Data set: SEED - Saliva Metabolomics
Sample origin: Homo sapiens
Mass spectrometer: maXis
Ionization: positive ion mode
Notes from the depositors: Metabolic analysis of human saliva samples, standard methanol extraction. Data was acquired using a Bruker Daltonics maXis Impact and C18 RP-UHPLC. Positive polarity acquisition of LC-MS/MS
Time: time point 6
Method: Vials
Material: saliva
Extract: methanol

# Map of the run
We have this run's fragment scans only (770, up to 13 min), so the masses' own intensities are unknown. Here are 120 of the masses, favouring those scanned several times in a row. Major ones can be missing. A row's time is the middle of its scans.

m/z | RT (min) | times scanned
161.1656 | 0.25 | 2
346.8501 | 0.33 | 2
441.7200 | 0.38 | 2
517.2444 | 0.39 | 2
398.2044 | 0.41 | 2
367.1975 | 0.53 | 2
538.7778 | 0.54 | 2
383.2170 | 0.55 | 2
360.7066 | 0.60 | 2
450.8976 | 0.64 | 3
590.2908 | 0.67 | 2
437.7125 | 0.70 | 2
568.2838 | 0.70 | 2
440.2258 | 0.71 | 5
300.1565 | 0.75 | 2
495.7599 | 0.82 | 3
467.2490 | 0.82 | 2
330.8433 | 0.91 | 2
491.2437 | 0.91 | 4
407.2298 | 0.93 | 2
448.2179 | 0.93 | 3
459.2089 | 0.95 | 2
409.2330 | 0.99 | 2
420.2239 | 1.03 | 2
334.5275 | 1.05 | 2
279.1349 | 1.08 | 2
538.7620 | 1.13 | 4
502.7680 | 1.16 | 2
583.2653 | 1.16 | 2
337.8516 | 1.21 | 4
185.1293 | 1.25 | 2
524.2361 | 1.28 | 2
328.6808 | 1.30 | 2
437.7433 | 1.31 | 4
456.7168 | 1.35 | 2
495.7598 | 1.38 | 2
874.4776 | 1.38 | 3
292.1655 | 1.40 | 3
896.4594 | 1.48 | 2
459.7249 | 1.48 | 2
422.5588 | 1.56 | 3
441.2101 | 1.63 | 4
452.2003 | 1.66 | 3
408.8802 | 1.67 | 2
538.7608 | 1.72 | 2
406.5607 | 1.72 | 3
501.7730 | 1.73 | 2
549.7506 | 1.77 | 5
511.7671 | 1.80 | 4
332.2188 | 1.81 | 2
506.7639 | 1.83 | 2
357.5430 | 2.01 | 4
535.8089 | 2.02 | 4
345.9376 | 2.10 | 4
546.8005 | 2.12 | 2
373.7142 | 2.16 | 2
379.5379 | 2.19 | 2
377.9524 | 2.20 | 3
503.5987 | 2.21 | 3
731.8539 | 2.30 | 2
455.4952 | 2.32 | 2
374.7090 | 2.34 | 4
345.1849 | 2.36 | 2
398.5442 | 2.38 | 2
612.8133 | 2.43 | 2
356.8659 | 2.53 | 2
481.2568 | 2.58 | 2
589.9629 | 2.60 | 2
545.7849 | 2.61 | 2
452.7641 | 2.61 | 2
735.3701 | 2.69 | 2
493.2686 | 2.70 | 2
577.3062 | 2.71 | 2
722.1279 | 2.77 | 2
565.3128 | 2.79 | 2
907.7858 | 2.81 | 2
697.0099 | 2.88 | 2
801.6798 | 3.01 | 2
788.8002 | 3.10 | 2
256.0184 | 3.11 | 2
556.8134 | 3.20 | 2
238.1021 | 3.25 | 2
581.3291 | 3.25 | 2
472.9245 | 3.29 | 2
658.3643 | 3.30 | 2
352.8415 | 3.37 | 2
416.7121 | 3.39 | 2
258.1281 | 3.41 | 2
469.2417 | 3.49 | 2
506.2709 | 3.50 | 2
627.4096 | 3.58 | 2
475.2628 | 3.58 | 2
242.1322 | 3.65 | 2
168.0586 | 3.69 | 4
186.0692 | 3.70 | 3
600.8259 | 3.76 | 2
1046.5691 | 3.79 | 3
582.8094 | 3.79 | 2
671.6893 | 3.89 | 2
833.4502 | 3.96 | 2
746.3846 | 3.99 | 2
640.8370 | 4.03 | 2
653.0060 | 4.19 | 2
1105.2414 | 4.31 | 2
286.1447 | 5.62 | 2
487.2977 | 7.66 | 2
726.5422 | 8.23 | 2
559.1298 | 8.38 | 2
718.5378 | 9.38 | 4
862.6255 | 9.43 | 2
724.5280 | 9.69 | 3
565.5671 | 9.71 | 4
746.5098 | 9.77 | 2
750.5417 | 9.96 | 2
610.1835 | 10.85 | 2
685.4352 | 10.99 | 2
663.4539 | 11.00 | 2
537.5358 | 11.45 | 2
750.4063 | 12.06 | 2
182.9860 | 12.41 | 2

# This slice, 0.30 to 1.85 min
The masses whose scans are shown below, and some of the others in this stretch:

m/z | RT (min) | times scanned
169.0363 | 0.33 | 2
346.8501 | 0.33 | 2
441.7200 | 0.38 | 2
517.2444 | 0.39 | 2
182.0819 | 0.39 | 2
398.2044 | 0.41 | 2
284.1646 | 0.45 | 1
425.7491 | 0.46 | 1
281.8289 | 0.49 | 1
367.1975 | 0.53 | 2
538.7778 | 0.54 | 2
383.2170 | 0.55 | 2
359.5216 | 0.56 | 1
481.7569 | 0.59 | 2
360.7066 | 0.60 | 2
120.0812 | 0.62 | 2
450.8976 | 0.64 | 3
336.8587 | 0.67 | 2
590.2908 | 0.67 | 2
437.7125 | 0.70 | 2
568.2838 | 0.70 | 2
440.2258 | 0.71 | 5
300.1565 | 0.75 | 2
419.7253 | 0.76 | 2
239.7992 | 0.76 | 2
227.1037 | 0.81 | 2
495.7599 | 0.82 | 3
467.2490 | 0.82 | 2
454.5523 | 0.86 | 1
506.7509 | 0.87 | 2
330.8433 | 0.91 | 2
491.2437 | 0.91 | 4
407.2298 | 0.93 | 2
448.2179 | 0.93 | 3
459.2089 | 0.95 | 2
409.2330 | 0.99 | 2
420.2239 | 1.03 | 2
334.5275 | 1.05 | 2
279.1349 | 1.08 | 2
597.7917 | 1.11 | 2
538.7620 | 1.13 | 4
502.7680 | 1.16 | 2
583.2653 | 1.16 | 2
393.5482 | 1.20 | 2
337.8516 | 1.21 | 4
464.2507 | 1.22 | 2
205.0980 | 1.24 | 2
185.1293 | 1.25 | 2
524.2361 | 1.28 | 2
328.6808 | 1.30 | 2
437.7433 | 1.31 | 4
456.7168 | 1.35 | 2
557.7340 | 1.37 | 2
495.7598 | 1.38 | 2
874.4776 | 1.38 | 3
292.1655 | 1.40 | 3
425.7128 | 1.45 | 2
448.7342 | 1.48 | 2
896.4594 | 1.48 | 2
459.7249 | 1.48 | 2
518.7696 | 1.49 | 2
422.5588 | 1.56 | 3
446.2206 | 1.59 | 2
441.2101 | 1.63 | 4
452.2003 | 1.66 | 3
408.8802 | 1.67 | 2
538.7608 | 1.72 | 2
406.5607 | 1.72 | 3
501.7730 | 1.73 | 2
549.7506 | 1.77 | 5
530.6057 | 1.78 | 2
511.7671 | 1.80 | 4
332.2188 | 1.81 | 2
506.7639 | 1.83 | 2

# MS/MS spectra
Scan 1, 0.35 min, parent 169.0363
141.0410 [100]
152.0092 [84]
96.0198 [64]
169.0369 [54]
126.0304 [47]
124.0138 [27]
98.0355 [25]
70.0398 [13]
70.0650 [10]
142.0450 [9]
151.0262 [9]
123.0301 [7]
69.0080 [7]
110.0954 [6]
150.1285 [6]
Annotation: C5H4N4O3, seen as [M+H]+. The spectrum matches Uric acid, O=c1[nH]c(=O)c2[nH]c(=O)[nH]c2[nH]1 (MSI level 2). No standard was run, so an isomer is possible. Class: Imidazopyrimidines.
Annotated peaks: 169.0369 C5H5N4O3+ precursor | 151.0262 C5H3N4O2+ (H2O lost) | 141.0410 C4H5N4O2+ (CO lost) | 126.0304 C4H4N3O2+ (HNCO lost) | 124.0138 C4H2N3O2+ (CH3NO lost) | 123.0301 C4H3N4O+ (CH2O2 lost) | 98.0355 C3H4N3O+ (C2HNO2 lost) | 96.0198 C3H2N3O+ (C2H3NO2 lost) | 69.0080 C2HN2O+

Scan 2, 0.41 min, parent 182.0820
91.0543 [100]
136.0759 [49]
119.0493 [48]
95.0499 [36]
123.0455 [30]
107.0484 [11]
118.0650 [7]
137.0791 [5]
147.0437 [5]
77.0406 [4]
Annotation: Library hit: Tyrosine; C9H11NO3; [M+H]+; NC(Cc1ccc(O)cc1)C(=O)O. Regioisomers cannot be ruled out by MS2.
Annotated peaks: 147.0437 C9H7O2+ (H2O + NH3 lost) | 136.0759 C8H10NO+ tyrosine immonium | 123.0455 C7H7O2+ (C2H5NO lost) | 119.0493 C8H7O+ (CH5NO2 lost) | 118.0650 C8H8N+ (CH2O2 + H2O lost) | 95.0499 C6H7O+ from *c1ccc(O)cc1 | 91.0543 C7H7+ benzyl/tropylium

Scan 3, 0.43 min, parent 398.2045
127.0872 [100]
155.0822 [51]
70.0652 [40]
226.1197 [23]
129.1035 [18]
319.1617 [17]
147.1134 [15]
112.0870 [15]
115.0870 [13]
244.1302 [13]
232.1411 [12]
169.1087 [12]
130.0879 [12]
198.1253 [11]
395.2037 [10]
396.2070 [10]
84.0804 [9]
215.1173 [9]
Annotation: Likely formula C17H27N5O6 ([M+H]+, ion C17H28N5O6+).
Structure candidates for C17H27N5O6 [M+H]+, most likely first: NCC(=O)N1CCCC1C(=O)N1CCCC1C(=O)NC(CCC(N)=O)C(=O)O (in silico) 17% | CC(NC(=O)C1CCCN1C(=O)CN)C(=O)NCC(=O)N1CCCC1C(=O)O 8% | none of these 75%
Annotated peaks: 319.1617 C12H23N4O6+ (C5H5N lost) | 244.1302 C10H18N3O4+ | 232.1411 C8H18N5O3+ | 198.1253 C9H16N3O2+ | 169.1087 C7H13N4O+ | 147.1134 C6H15N2O2+ | 129.1035 C6H13N2O+ | 127.0872 C6H11N2O+ | 115.0870 C5H11N2O+ | 112.0870 C5H10N3+ | 84.0804 C5H10N+ | 70.0652 C4H8N+

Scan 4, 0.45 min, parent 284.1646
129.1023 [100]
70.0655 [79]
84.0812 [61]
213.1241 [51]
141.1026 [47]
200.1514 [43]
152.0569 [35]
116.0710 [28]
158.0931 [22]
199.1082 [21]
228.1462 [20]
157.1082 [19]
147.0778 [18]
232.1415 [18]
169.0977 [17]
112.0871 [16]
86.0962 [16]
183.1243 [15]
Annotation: Low-mass fragments fit 86.0962 C5H12N+, 84.0812 C5H10N+, 70.0655 C4H8N+.

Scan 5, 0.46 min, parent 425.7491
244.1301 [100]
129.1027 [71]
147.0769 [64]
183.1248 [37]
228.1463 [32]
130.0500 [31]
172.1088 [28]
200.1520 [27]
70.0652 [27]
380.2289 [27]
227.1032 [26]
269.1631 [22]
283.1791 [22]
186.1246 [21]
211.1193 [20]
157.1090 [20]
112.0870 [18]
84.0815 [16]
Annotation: Low-mass fragments fit 147.0769 C5H11N2O3+, 130.0500 C5H8NO3+, 112.0870 C5H10N3+, 84.0815 C5H10N+, 70.0652 C4H8N+.

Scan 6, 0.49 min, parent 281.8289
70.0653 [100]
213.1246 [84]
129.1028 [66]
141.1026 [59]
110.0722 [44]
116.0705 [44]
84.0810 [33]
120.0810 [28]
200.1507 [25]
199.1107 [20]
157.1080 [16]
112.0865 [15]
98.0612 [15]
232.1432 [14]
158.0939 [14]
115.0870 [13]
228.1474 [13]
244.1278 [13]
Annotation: Low-mass fragments fit 70.0653 C4H8N+.

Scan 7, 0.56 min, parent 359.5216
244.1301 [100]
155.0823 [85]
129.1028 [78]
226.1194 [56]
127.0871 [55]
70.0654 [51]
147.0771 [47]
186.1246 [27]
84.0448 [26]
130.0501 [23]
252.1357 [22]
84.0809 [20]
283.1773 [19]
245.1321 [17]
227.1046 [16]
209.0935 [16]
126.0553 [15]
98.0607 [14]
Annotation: Low-mass fragments fit 130.0501 C5H8NO3+, 84.0809 C5H10N+, 84.0448 C4H6NO+, 70.0654 C4H8N+.

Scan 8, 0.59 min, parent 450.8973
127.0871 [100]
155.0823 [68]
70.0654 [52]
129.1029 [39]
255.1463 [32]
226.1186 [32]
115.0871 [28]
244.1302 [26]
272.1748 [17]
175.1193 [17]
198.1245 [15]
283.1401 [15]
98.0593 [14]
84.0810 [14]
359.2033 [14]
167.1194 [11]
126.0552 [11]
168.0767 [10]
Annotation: Low-mass fragments fit 168.0767 C7H10N3O2+, 167.1194 C9H15N2O+, 115.0871 C5H11N2O+, 84.0810 C5H10N+, 70.0654 C4H8N+.

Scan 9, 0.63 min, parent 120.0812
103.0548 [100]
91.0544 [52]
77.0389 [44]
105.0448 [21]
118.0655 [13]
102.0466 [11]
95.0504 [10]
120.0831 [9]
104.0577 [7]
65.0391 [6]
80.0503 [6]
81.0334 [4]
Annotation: Ion formula C8H10N+; adduct and structure open.
Annotated peaks: 103.0548 C8H7+ (NH3 lost) | 102.0466 C8H6+• | 91.0544 C7H7+ (CH3N lost) | 80.0503 C5H6N+ (C3H4 lost) | 77.0389 C6H5+ (C2H5N lost) | 65.0391 C5H5+ (C3H5N lost)

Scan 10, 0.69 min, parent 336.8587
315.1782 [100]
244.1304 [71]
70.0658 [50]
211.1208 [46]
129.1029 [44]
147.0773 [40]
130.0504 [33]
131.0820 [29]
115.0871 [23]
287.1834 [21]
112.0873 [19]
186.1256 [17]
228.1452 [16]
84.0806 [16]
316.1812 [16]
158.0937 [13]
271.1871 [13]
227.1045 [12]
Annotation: Low-mass fragments fit 130.0504 C5H8NO3+, 115.0871 C5H11N2O+, 84.0806 C5H10N+, 70.0658 C4H8N+.

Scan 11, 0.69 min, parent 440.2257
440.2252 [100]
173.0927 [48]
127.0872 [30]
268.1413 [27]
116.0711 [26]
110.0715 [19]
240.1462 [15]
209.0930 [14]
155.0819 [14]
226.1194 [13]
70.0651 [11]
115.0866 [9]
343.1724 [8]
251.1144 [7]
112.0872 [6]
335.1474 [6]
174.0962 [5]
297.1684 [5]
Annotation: Likely formula C18H29N7O6 ([M+H]+, ion C18H30N7O6+).
Structure candidates for C18H29N7O6 [M+H]+, most likely first: N=C(N)NCCCC(NC(=O)C1CCC(=O)N1)C(=O)NCC(=O)N1CCCC1C(=O)O (in silico) 15% | none of these 85%
Annotated peaks: 440.2252 C18H30N7O6+ precursor | 343.1724 C13H23N6O5+ (C5H7NO lost) | 335.1474 C14H19N6O4+ | 297.1684 C12H21N6O3+ | 268.1413 C11H18N5O3+ | 251.1144 C11H15N4O3+ | 209.0930 C10H13N2O3+ | 173.0927 C7H13N2O3+ | 127.0872 C6H11N2O+ | 116.0711 C5H10NO2+ | 115.0866 C5H11N2O+ | 112.0872 C5H10N3+ | 110.0715 C5H8N3+ | 70.0651 C4H8N+

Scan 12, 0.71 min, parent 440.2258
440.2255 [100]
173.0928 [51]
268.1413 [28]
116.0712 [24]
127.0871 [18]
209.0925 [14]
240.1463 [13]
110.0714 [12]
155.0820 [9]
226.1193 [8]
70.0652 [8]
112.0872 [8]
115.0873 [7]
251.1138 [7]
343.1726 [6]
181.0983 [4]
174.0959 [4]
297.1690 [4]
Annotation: Likely formula C18H29N7O6 ([M+H]+, ion C18H30N7O6+). Likely class: Polypeptides.
Structure candidates for C18H29N7O6 [M+H]+, most likely first: N=C(N)NCCCC(NC(=O)C1CCC(=O)N1)C(=O)NCC(=O)N1CCCC1C(=O)O (in silico) 21% | none of these 79%
Annotated peaks: 440.2255 C18H30N7O6+ precursor | 343.1726 C13H23N6O5+ (C5H7NO lost) | 268.1413 C11H18N5O3+ | 251.1138 C11H15N4O3+ | 209.0925 C10H13N2O3+ | 181.0983 C9H13N2O2+ | 173.0928 C7H13N2O3+ | 127.0871 C6H11N2O+ | 116.0712 C5H10NO2+ | 115.0873 C5H11N2O+ | 112.0872 C5H10N3+ | 110.0714 C5H8N3+ | 70.0652 C4H8N+

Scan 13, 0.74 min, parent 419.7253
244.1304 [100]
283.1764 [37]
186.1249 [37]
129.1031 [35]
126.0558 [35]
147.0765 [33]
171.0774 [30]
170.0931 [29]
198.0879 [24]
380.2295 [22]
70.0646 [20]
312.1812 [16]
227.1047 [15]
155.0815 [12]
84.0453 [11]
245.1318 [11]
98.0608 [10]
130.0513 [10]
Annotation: Low-mass fragments fit 147.0765 C5H11N2O3+, 130.0513 C5H8NO3+, 129.1031 C6H13N2O+, 126.0558 C6H8NO2+, 98.0608 C5H8NO+, 84.0453 C4H6NO+, 70.0646 C4H8N+.

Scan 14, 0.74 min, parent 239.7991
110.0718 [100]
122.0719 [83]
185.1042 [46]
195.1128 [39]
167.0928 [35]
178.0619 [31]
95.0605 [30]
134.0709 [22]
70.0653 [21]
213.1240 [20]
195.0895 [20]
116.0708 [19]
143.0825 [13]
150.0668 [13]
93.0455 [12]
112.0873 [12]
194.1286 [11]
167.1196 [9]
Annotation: Not annotated.

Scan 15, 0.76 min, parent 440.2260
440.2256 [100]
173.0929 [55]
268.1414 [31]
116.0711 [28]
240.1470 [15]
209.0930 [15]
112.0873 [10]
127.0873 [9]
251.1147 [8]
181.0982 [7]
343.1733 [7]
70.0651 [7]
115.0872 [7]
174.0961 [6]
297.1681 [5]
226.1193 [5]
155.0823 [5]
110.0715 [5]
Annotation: Likely formula C18H29N7O6 ([M+H]+, ion C18H30N7O6+).
Structure candidates for C18H29N7O6 [M+H]+, most likely first: N=C(N)NCCCC(NC(=O)C1CCC(=O)N1)C(=O)NCC(=O)N1CCCC1C(=O)O (in silico) 21% | none of these 79%
Annotated peaks: 440.2256 C18H30N7O6+ precursor | 343.1733 C13H23N6O5+ (C5H7NO lost) | 297.1681 C12H21N6O3+ | 268.1414 C11H18N5O3+ | 251.1147 C11H15N4O3+ | 240.1470 C10H18N5O2+ | 209.0930 C10H13N2O3+ | 181.0982 C9H13N2O2+ | 173.0929 C7H13N2O3+ | 127.0873 C6H11N2O+ | 116.0711 C5H10NO2+ | 115.0872 C5H11N2O+ | 112.0873 C5H10N3+ | 110.0715 C5H8N3+ | 70.0651 C4H8N+

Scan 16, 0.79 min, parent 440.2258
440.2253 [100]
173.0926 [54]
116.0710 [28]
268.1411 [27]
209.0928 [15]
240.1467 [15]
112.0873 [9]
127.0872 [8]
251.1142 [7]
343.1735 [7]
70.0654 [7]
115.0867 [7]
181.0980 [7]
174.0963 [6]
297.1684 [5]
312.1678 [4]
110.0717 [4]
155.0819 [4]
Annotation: Likely formula C18H29N7O6 ([M+H]+, ion C18H30N7O6+). Likely class: Polypeptides.
Structure candidates for C18H29N7O6 [M+H]+, most likely first: N=C(N)NCCCC(NC(=O)C1CCC(=O)N1)C(=O)NCC(=O)N1CCCC1C(=O)O (in silico) 21% | none of these 79%
Annotated peaks: 440.2253 C18H30N7O6+ precursor | 343.1735 C13H23N6O5+ (C5H7NO lost) | 312.1678 C13H22N5O4+ | 297.1684 C12H21N6O3+ | 268.1411 C11H18N5O3+ | 251.1142 C11H15N4O3+ | 240.1467 C10H18N5O2+ | 209.0928 C10H13N2O3+ | 181.0980 C9H13N2O2+ | 173.0926 C7H13N2O3+ | 127.0872 C6H11N2O+ | 116.0710 C5H10NO2+ | 115.0867 C5H11N2O+ | 112.0873 C5H10N3+ | 110.0717 C5H8N3+ | 70.0654 C4H8N+

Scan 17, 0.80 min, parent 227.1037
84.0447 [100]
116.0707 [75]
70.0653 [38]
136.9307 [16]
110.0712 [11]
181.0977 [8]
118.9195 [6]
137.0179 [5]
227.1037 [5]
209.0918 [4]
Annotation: PyroGlu-Pro, C10H14N2O4, [M+H]+, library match (level 2). SMILES O=C1CCC(C(=O)N2CCCC2C(=O)O)N1.
Annotated peaks: 227.1037 C10H15N2O4+ precursor | 209.0918 C10H13N2O3+ (H2O lost) | 181.0977 C9H13N2O2+ (CH2O2 lost) | 116.0707 C5H10NO2+ | 84.0447 C4H6NO+ from *C1CCC(=O)N1 | 70.0653 C4H8N+ pyrrolinium (proline/pyrrolidine immonium)

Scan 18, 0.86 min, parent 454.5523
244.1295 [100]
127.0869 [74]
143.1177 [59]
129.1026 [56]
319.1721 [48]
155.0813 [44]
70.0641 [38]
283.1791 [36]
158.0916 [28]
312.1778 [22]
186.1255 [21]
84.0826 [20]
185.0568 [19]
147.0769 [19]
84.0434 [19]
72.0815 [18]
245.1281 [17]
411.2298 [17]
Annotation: Low-mass fragments fit 147.0769 C5H11N2O3+, 72.0815 C4H10N+.

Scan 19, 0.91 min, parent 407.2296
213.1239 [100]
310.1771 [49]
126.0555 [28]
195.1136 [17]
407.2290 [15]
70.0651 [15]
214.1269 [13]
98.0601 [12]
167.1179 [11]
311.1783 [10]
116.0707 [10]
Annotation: Likely formula C20H30N4O5 ([M+H]+, ion C20H31N4O5+).
Structure candidates for C20H30N4O5 [M+H]+, most likely first: O=C(O)C1CCCN1C(=O)C1CCCN1C(=O)C1CCCN1C(=O)C1CCCN1 (in silico) 22% | O=C(OC(=O)C1CCCN1C(=O)C1CCCN1)C1CCCN1C(=O)C1CCCN1 4% | none of these 74%
Annotated peaks: 407.2290 C20H31N4O5+ precursor | 310.1771 C15H24N3O4+ (C5H7NO lost) | 213.1239 C10H17N2O3+ | 167.1179 C9H15N2O+ | 126.0555 C6H8NO2+ | 116.0707 C5H10NO2+ | 98.0601 C5H8NO+ | 70.0651 C4H8N+

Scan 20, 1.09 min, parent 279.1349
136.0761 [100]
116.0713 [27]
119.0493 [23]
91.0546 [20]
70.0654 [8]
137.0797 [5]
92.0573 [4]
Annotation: Level 2: tyrosyl-proline | C14H18N2O4 | [M+H]+ | NC(Cc1ccc(O)cc1)C(=O)N1CCCC1C(=O)O.
Annotated peaks: 136.0761 C8H10NO+ tyrosine immonium | 119.0493 C8H7O+ | 116.0713 C5H10NO2+ from *N1CCCC1C(=O)O | 91.0546 C7H7+ benzyl/tropylium | 70.0654 C4H8N+ pyrrolinium (proline/pyrrolidine immonium)

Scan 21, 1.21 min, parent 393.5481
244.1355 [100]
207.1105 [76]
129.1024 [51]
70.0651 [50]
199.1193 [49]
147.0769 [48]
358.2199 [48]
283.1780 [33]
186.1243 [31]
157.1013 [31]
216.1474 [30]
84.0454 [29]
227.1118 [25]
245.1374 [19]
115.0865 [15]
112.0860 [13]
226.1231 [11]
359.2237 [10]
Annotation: Low-mass fragments fit 157.1013 C12H13+, 147.0769 C5H11N2O3+, 115.0865 C5H11N2O+, 84.0454 C4H6NO+, 70.0651 C4H8N+.

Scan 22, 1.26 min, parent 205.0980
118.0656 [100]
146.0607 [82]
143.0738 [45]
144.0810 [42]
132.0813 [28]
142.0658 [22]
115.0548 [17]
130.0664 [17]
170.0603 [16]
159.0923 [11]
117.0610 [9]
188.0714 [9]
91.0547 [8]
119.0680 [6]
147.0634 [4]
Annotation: Neutral formula C11H12N2O2 ([M+H]+); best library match Tryptophan, SMILES OC(=O)C(N)Cc1c[nH]c2ccccc12. Belongs to Organoheterocyclic compounds > Indoles and derivatives.
Annotated peaks: 188.0714 C11H10NO2+ (NH3 lost) | 170.0603 C11H8NO+ (H2O + NH3 lost) | 159.0923 C10H11N2+ tryptophan immonium | 146.0607 C9H8NO+ (C2H5NO lost) | 144.0810 C10H10N+ (CH3NO2 lost) | 143.0738 C10H9N+• | 142.0658 C10H8N+ (CH5NO2 lost) | 132.0813 C9H10N+ from *Cc1c[nH]c2ccccc12 | 130.0664 C9H8N+ indolylmethyl (quinolinium) | 118.0656 C8H8N+ from *c1c[nH]c2ccccc12 | 115.0548 C9H7+ (C2H6N2O2 lost) | 91.0547 C7H7+

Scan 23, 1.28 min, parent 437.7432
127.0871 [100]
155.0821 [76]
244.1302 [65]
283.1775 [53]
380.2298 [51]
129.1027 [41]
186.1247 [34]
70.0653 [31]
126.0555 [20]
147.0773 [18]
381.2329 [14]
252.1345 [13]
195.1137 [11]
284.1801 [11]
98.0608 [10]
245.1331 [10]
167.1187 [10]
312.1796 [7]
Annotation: Low-mass fragments fit 98.0608 C5H8NO+, 70.0653 C4H8N+.

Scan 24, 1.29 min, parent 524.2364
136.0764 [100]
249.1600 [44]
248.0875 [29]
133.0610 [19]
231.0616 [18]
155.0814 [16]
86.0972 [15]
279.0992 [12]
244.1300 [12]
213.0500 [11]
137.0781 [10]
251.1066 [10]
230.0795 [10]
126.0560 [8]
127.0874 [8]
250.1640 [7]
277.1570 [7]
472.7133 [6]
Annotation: Likely formula C23H33N5O9 ([M+H]+, ion C23H34N5O9+). Likely class: Polypeptides.
Annotated peaks: 279.0992 C13H15N2O5+ | 277.1570 C15H21N2O3+ | 251.1066 C17H15O2+ | 249.1600 C14H21N2O2+ | 248.0875 C8H14N3O6+ | 244.1300 C10H18N3O4+ | 231.0616 C8H11N2O6+ | 136.0764 C8H10NO+ | 133.0610 C4H9N2O3+ | 127.0874 C6H11N2O+ | 126.0560 C6H8NO2+ | 86.0972 C5H12N+

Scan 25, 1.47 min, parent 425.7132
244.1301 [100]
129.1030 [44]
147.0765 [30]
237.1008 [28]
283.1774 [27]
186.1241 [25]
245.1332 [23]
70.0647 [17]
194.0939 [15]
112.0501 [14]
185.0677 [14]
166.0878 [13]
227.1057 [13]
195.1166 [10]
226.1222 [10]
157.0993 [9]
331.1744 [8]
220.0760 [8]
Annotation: Low-mass fragments fit 166.0878 C9H12NO2+, 147.0765 C5H11N2O3+, 129.1030 C6H13N2O+, 112.0501 C4H6N3O+, 70.0647 C4H8N+.

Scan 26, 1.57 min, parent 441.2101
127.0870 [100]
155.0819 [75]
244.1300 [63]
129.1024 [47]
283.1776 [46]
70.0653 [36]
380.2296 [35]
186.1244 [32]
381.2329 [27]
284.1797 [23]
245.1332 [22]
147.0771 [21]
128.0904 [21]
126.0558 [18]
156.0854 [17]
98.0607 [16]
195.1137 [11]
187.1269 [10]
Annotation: Likely formula C18H28N6O7 ([M+H]+, ion C18H29N6O7+).
Structure candidates for C18H28N6O7 [M+H]+, most likely first: NC(=O)CCC(NC(=O)C1CCCN1C(=O)C1CCCN1C(=O)CNC(N)=O)C(=O)O (in silico) 17% | none of these 83%
Annotated peaks: 244.1300 C10H18N3O4+ | 186.1244 C8H16N3O2+ | 147.0771 C5H11N2O3+ | 129.1024 C6H13N2O+ | 127.0870 C6H11N2O+ | 126.0558 C6H8NO2+ | 98.0607 C5H8NO+ | 70.0653 C4H8N+

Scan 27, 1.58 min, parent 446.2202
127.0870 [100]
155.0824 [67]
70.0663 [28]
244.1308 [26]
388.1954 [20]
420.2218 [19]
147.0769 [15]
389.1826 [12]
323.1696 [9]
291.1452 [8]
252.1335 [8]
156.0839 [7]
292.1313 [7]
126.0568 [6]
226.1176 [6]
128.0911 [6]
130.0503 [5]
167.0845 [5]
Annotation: Low-mass fragments fit 147.0769 C5H11N2O3+, 130.0503 C5H8NO3+, 70.0663 C4H8N+.

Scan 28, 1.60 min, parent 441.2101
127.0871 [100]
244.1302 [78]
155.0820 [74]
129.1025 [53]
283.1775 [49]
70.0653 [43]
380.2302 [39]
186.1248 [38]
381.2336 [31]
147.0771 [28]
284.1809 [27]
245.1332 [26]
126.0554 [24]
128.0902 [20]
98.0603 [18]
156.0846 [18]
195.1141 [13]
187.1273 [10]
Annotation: Likely formula C18H28N6O7 ([M+H]+, ion C18H29N6O7+).
Structure candidates for C18H28N6O7 [M+H]+, most likely first: NC(=O)CCC(NC(=O)C1CCCN1C(=O)C1CCCN1C(=O)CNC(N)=O)C(=O)O (in silico) 17% | none of these 83%
Annotated peaks: 244.1302 C10H18N3O4+ | 186.1248 C8H16N3O2+ | 147.0771 C5H11N2O3+ | 129.1025 C6H13N2O+ | 127.0871 C6H11N2O+ | 126.0554 C6H8NO2+ | 98.0603 C5H8NO+ | 70.0653 C4H8N+

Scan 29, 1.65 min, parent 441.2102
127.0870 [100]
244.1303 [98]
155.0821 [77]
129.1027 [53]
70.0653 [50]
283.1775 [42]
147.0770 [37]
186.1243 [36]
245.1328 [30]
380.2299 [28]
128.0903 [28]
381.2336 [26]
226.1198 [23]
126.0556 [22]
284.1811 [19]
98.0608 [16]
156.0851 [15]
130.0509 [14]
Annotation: Likely formula C18H28N6O7 ([M+H]+, ion C18H29N6O7+).
Structure candidates for C18H28N6O7 [M+H]+, most likely first: NC(=O)CCC(NC(=O)C1CCCN1C(=O)C1CCCN1C(=O)CNC(N)=O)C(=O)O (in silico) 17% | none of these 83%
Annotated peaks: 244.1303 C10H18N3O4+ | 186.1243 C8H16N3O2+ | 147.0770 C5H11N2O3+ | 130.0509 C5H8NO3+ | 129.1027 C6H13N2O+ | 127.0870 C6H11N2O+ | 126.0556 C6H8NO2+ | 98.0608 C5H8NO+ | 70.0653 C4H8N+

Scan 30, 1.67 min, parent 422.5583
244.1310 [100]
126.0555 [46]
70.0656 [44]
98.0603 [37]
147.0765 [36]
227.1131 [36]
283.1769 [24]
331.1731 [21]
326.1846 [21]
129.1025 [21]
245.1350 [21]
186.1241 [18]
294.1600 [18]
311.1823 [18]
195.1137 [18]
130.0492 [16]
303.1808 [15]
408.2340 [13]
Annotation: Low-mass fragments fit 147.0765 C5H11N2O3+, 70.0656 C4H8N+.

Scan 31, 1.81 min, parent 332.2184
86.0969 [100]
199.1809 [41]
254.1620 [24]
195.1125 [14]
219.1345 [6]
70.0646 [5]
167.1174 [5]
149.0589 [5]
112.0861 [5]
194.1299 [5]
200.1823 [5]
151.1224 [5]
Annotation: Likely formula C15H29N3O5 ([M+H]+, ion C15H30N3O5+).
Annotated peaks: 254.1620 C13H22N2O3+• | 219.1345 C9H19N2O4+ | 199.1809 C11H23N2O+ | 167.1174 C9H15N2O+ | 86.0969 C5H12N+ | 70.0646 C4H8N+

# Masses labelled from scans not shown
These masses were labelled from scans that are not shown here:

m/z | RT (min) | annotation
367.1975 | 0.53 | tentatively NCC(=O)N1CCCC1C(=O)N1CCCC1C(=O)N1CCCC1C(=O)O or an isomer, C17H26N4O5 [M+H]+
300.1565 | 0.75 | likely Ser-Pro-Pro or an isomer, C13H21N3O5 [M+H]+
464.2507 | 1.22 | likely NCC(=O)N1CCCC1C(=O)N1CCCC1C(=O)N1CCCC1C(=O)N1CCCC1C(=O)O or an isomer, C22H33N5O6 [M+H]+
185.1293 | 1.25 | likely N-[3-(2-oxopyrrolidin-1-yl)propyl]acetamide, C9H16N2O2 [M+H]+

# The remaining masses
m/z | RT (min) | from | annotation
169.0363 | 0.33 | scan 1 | putatively Uric acid, C5H4N4O3 [M+H]+
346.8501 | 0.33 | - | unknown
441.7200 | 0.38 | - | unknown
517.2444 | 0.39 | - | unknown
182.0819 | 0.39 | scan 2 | putatively Tyrosine, C9H11NO3 [M+H]+
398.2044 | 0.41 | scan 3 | probably C17H27N5O6 [M+H]+
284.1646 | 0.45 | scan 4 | unknown
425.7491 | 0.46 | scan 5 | unknown
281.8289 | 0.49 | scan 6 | unknown
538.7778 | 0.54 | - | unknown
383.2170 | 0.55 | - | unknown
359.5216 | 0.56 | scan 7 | unknown
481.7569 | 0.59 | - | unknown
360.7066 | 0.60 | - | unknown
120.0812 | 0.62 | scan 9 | C8H10N+
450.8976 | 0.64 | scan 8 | unknown
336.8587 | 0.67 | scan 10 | unknown
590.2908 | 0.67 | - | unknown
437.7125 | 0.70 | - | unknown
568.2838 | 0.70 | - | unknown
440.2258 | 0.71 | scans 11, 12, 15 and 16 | probably C18H29N7O6 [M+H]+
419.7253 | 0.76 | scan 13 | unknown
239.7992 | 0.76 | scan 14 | unknown
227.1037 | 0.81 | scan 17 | putatively PyroGlu-Pro, C10H14N2O4 [M+H]+
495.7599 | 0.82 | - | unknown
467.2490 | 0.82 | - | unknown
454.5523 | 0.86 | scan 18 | unknown
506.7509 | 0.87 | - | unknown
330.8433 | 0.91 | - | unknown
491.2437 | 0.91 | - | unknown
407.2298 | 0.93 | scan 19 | probably C20H30N4O5 [M+H]+
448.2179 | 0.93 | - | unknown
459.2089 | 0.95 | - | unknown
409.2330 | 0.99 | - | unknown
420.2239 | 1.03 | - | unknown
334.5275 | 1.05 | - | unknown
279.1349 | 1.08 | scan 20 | putatively tyrosyl-proline, C14H18N2O4 [M+H]+
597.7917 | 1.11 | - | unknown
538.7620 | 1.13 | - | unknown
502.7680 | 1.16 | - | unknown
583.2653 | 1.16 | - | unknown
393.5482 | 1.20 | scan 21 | unknown
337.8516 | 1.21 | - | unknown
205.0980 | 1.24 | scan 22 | putatively Tryptophan, C11H12N2O2 [M+H]+
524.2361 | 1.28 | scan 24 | probably C23H33N5O9 [M+H]+
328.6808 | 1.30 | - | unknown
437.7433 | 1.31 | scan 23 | unknown
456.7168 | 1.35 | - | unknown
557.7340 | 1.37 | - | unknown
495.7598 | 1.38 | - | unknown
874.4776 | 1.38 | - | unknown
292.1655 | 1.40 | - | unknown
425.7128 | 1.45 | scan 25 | unknown
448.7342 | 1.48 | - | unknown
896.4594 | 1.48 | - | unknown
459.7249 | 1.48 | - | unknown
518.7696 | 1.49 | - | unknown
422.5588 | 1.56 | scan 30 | unknown
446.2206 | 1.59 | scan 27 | unknown
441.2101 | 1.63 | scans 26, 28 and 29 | probably C18H28N6O7 [M+H]+
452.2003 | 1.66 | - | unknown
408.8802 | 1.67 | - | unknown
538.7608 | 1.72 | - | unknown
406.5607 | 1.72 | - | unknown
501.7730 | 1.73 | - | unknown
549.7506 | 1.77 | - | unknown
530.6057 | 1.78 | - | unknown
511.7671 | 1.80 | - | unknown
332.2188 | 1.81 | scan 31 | probably C15H29N3O5 [M+H]+
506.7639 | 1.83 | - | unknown